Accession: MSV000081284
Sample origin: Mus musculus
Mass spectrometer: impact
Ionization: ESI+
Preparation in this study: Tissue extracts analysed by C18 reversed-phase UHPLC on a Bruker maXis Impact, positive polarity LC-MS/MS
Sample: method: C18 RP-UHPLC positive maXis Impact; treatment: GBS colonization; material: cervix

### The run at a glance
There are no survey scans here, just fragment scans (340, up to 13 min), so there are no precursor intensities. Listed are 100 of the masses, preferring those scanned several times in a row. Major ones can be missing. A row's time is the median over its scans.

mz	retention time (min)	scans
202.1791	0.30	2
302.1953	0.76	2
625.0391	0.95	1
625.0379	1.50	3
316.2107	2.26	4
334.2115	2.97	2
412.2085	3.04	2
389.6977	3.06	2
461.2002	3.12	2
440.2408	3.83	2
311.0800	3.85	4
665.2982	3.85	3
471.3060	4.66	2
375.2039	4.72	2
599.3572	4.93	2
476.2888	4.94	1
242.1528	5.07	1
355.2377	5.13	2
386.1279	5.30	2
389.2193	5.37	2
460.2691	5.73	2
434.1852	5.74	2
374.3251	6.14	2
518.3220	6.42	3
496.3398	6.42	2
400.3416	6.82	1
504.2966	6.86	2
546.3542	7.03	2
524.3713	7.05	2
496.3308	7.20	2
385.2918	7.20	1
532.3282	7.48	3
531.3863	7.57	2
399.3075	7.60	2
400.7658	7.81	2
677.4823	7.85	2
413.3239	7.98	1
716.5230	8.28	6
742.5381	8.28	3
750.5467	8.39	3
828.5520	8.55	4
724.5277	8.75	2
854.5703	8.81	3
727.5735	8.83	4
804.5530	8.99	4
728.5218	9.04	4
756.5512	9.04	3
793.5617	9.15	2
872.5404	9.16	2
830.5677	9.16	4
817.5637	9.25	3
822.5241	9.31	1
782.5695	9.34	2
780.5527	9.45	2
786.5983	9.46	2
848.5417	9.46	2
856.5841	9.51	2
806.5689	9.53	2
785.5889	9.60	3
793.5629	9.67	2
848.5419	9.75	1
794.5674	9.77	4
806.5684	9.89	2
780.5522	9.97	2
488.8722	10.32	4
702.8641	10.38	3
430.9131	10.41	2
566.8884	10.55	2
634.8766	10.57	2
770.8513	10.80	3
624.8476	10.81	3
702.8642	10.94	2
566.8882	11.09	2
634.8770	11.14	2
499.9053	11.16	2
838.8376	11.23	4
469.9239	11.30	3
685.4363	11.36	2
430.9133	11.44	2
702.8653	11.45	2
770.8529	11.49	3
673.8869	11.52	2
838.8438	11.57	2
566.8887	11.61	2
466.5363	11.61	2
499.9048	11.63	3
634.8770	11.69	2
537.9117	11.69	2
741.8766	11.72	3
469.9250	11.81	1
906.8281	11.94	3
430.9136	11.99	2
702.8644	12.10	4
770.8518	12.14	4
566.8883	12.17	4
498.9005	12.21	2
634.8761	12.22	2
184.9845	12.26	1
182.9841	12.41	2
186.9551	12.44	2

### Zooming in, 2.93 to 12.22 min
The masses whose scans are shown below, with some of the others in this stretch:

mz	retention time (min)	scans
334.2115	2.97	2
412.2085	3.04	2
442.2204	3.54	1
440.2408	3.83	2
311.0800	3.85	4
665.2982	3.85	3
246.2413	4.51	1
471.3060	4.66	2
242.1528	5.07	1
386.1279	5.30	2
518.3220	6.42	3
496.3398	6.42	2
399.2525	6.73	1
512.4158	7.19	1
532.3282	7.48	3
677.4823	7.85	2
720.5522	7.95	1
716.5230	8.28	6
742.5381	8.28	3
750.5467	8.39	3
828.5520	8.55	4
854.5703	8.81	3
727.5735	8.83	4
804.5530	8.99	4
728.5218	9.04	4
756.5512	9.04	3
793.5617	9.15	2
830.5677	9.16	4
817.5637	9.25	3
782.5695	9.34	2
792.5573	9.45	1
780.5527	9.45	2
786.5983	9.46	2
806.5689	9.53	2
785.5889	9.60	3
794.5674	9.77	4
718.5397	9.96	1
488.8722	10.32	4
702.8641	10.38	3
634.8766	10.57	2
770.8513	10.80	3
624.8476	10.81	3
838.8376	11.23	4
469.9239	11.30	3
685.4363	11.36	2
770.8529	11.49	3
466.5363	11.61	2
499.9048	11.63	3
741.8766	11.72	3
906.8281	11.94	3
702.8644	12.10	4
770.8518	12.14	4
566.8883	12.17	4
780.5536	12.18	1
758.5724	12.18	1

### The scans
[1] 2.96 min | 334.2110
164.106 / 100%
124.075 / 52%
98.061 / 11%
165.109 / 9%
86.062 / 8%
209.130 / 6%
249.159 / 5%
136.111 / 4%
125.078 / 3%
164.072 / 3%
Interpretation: C18H28N3O3+; most likely C18H27N3O3 as [M+H]+. No structure assigned.
Ranked candidates for C18H27N3O3 [M+H]+: O=C1CCCN1C=CCC(CCN1CCCC1=O)N1CCCC1=O (in silico), p=0.07 | O=C1CCCN1C1CC(N2CCCC2=O)CC(N2CCCC2=O)C1 (in silico), p=0.03 | other, p=0.90
Fragment ions: 249.159 C14H21N2O2+ (C4H7NO lost) | 164.106 C10H14NO+ | 136.111 C9H14N+ | 124.075 C7H10NO+ | 98.061 C5H8NO+

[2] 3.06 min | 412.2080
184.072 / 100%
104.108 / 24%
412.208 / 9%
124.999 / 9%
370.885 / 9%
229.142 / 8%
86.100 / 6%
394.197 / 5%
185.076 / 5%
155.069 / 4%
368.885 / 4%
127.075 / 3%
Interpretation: A weak lead: LPC 9:1;O, C17H34NO8P, [M+H]+.
Fragment ions: 412.208 C17H35NO8P+ precursor | 394.197 C17H33NO7P+ (H2O lost) | 229.142 C12H21O4+ | 184.072 C5H15NO4P+ | 155.069 C8H11O3+ | 124.999 C2H6O4P+

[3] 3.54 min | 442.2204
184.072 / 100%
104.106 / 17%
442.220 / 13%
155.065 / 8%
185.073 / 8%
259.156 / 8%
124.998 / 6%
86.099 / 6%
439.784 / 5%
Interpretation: Ion formula probably C18H37NO9P+. Likely class: Glycerophospholipids.
Ranked candidates for C18H36NO9P [M+H]+: CC(=O)OC(COCCCCCCCC(=O)O)COP(=O)([O-])OCC[N+](C)(C)C, p=0.13 | other, p=0.87
Fragment ions: 442.220 C18H37NO9P+ precursor | 104.106 C5H14NO+

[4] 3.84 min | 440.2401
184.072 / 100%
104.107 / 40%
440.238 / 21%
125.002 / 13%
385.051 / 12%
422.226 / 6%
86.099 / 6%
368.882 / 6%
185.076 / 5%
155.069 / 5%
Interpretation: Lipid PC 11:0 (C19H38NO8P, [M+H]+); chains and positions are not fixed.
Fragment ions: 440.238 C19H39NO8P+ precursor | 184.072 C5H15NO4P+ | 155.069 C8H11O3+ | 104.107 C5H14NO+

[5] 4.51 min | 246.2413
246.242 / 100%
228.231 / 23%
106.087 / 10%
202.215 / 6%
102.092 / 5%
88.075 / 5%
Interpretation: Ion formula C14H32NO2+; adduct and structure open. Likely class: Fatty Acyls.
Fragment ions: 246.242 C14H32NO2+ precursor | 228.231 C14H30NO+ (H2O lost) | 202.215 C12H28NO+ (C2H4O lost)

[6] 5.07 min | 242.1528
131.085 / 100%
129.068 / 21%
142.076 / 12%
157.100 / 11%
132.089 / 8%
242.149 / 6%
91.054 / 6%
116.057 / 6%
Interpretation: Ion formula C16H20NO+; adduct and structure open.
Fragment ions: 157.100 C12H13+ (C4H7NO lost) | 131.085 C10H11+ | 91.054 C7H7+

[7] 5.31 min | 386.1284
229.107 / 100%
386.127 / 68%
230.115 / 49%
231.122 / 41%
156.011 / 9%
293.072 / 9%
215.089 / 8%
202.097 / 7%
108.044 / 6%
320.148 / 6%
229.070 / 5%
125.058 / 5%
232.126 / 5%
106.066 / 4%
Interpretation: Level 3: related to the [M+H]+ ion of Sulfapyrazole, Cc1cc(NS(=O)(=O)c2ccc(N)cc2)n(-c2ccccc2)n1, with +C2H3NO (+57.0215 Da). Formula C18H19N5O3S, [M+H]+. Treat the relationship as a lead only.
Fragment ions: 386.127 C18H20N5O3S+ precursor | 293.072 C12H13N4O3S+ (C6H7N lost) | 231.122 C12H15N4O+ | 230.115 C12H14N4O+• | 229.107 C12H13N4O+ | 215.089 C14H15S+ | 202.097 C11H12N3O+ | 156.011 C6H6NO2S+ | 108.044 C6H6NO+ | 106.066 C7H8N+

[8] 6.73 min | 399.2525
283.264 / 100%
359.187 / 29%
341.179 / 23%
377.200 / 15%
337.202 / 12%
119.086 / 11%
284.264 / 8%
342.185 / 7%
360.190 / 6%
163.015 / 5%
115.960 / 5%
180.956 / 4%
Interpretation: Ion formula C18H40O7P+; adduct and structure open. Another ion of the same compound would help confirm this. Much of the strong signal is not assigned to this ion.

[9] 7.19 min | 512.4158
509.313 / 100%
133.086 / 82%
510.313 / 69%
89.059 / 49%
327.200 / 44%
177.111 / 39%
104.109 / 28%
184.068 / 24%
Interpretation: C26H58NO8+; most likely C26H54O8 as [M+NH4]+. No structure assigned.

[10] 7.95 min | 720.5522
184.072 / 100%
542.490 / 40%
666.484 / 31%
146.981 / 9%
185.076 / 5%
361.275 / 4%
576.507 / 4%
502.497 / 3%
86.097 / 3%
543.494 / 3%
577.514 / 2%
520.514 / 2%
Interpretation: C39H79NO8P+; most likely C39H78NO8P as [M+H]+. No structure assigned.
Fragment ions: 542.490 C36H64NO2+ | 184.072 C5H15NO4P+

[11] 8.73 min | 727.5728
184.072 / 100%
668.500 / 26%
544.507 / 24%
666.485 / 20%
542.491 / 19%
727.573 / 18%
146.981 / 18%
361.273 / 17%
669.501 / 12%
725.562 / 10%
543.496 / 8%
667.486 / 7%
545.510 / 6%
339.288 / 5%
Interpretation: Ion formula probably C39H81N2NaO6P+.
Fragment ions: 727.573 C39H81N2NaO6P+ precursor | 668.500 C36H72NNaO6P+ (C3H9N lost)

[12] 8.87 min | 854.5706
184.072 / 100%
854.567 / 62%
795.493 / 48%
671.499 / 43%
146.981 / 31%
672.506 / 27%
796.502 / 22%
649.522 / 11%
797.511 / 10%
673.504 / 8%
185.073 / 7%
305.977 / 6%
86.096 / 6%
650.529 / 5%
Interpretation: Ion formula C48H82NNaO8P+; adduct and structure open. Likely class: Glycerophospholipids.
Fragment ions: 854.567 C48H82NNaO8P+ precursor | 797.511 C45H75NaO8P+ (C3H7N lost) | 796.502 C45H74NaO8P+• | 795.493 C45H73NaO8P+ (C3H9N lost) | 146.981 C2H5NaO4P+ | 86.096 C5H12N+

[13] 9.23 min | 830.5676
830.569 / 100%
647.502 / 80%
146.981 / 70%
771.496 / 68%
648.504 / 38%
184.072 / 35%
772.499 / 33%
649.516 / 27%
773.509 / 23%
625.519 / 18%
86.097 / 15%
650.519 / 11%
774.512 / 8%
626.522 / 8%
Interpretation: Lipid PC 38:5 (C46H82NO8P, [M+Na]+); chains and positions are not fixed.
Fragment ions: 830.569 C46H82NNaO8P+ precursor | 773.509 C43H75NaO8P+ (C3H7N lost) | 771.496 C43H73NaO8P+ (C3H9N lost) | 146.981 C2H5NaO4P+ | 86.097 C5H12N+

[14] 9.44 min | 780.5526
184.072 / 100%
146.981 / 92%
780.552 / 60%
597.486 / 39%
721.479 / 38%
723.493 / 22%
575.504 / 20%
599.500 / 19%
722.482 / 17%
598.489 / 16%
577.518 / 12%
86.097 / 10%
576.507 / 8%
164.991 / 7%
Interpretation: Ion formula C42H80NNaO8P+; adduct and structure open.
Fragment ions: 780.552 C42H80NNaO8P+ precursor | 723.493 C39H73NaO8P+ (C3H7N lost) | 721.479 C39H71NaO8P+ (C3H9N lost) | 575.504 C37H67O4+ | 164.991 C2H7NaO5P+ | 146.981 C2H5NaO4P+ | 86.097 C5H12N+

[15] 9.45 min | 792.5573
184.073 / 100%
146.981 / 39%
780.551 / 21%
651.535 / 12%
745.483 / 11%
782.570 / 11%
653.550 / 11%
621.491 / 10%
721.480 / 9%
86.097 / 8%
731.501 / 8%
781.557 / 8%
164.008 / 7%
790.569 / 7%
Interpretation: Ion formula C45H79NO8P+; adduct and structure open. Likely class: Glycerophospholipids.
Fragment ions: 731.501 C43H72O7P+ (C2H7NO lost) | 721.480 C41H70O8P+ (C4H9N lost) | 653.550 C43H73O4+ | 651.535 C43H71O4+ | 184.073 C5H15NO4P+

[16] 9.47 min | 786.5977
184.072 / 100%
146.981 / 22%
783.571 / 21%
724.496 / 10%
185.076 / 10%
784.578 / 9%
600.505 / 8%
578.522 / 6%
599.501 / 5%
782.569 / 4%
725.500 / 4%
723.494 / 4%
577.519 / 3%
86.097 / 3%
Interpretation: Ion formula C44H85NO8P+; adduct and structure open. Likely class: Glycerophospholipids.
Fragment ions: 578.522 C33H73NO4P+ | 184.072 C5H15NO4P+

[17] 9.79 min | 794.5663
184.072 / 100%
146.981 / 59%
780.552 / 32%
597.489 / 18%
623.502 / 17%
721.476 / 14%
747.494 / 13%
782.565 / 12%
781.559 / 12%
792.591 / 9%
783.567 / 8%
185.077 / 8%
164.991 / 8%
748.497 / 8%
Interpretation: Ion formula C45H81NO8P+; adduct and structure open. Likely class: Glycerophospholipids.
Fragment ions: 781.559 C44H80NO8P+• | 780.552 C44H79NO8P+ (CH2 lost) | 721.476 C41H70O8P+ (C4H11N lost) | 184.072 C5H15NO4P+

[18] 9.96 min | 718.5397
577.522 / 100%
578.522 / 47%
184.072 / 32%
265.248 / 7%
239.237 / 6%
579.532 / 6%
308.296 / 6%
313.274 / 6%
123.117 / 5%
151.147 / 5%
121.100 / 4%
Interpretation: Ion formula C39H77NO8P+; adduct and structure open.
Fragment ions: 579.532 C37H71O4+ | 578.522 C33H73NO4P+ | 577.522 C37H69O4+ | 313.274 C19H37O3+ | 308.296 C20H38NO+ | 239.237 C16H31O+ | 151.147 C11H19+ | 123.117 C9H15+ | 121.100 C9H13+

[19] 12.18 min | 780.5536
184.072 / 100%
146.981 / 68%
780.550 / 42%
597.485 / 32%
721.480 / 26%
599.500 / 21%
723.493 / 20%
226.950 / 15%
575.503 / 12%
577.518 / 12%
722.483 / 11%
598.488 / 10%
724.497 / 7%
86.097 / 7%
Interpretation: Ion formula C42H80NNaO8P+; adduct and structure open.
Fragment ions: 780.550 C42H80NNaO8P+ precursor | 723.493 C39H73NaO8P+ (C3H7N lost) | 721.480 C39H71NaO8P+ (C3H9N lost) | 146.981 C2H5NaO4P+ | 86.097 C5H12N+

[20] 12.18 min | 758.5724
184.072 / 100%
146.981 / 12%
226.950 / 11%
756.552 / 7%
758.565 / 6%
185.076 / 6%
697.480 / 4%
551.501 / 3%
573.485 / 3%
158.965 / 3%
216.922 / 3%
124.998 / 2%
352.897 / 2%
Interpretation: C42H81NO8P+; most likely C42H80NO8P as [M+H]+. No structure assigned. Likely class: Glycerophospholipids.
Fragment ions: 758.565 C42H81NO8P+ precursor | 184.072 C5H15NO4P+

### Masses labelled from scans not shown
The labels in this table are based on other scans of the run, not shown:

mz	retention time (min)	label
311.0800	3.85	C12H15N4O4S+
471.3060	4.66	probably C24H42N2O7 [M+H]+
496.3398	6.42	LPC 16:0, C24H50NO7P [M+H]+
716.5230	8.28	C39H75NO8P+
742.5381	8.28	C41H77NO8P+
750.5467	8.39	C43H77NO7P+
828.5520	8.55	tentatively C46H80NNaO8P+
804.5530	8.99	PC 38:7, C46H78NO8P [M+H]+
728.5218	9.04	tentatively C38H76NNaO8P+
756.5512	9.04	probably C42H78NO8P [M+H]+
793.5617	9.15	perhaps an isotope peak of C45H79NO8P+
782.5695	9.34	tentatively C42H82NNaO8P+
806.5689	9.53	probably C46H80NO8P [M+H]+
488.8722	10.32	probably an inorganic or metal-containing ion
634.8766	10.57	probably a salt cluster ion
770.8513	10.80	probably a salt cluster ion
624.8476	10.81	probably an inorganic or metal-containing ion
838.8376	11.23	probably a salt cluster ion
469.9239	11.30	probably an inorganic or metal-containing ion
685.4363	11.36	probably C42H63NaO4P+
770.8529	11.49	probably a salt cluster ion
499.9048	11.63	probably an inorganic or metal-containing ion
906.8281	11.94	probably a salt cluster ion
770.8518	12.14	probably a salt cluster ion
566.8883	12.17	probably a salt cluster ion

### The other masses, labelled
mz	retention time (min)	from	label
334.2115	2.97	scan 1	probably C18H27N3O3 [M+H]+
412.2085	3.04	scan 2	tentatively LPC 9:1;O, C17H34NO8P [M+H]+
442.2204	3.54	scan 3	tentatively C18H37NO9P+
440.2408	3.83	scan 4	PC 11:0, C19H38NO8P [M+H]+
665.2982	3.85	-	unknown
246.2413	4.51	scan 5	C14H32NO2+
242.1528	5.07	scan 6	C16H20NO+
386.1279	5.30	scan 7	probably C18H19N5O3S [M+H]+
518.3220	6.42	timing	probably [M+Na]+ of the molecule that gives 496.3398 (LPC 16:0)
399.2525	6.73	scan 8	probably C18H40O7P+ (the spectrum may be mixed)
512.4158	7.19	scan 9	probably C26H54O8 [M+NH4]+
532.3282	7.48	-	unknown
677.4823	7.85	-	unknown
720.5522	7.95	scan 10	probably C39H78NO8P [M+H]+
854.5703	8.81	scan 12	C48H82NNaO8P+
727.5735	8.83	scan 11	tentatively C39H81N2NaO6P+
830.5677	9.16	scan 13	PC 38:5, C46H82NO8P [M+Na]+
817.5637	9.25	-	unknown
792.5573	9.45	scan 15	C45H79NO8P+
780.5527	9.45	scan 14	C42H80NNaO8P+
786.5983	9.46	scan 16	C44H85NO8P+
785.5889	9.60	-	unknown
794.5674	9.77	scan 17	C45H81NO8P+
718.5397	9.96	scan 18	C39H77NO8P+
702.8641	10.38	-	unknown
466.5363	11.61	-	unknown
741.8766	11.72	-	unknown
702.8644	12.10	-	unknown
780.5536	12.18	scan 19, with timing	probably [M+Na]+ of the molecule that gives 758.5724 (C42H80NO8P)
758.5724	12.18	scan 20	probably C42H80NO8P [M+H]+

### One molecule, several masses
- At 6.42 min, 2 masses probably come from one molecule, LPC 16:0 (C24H50NO7P): 496.3398 [M+H]+ and 518.3220 [M+Na]+.
- At 12.18 min, 2 masses probably come from one molecule, C42H80NO8P: 758.5724 [M+H]+ and 780.5536 [M+Na]+.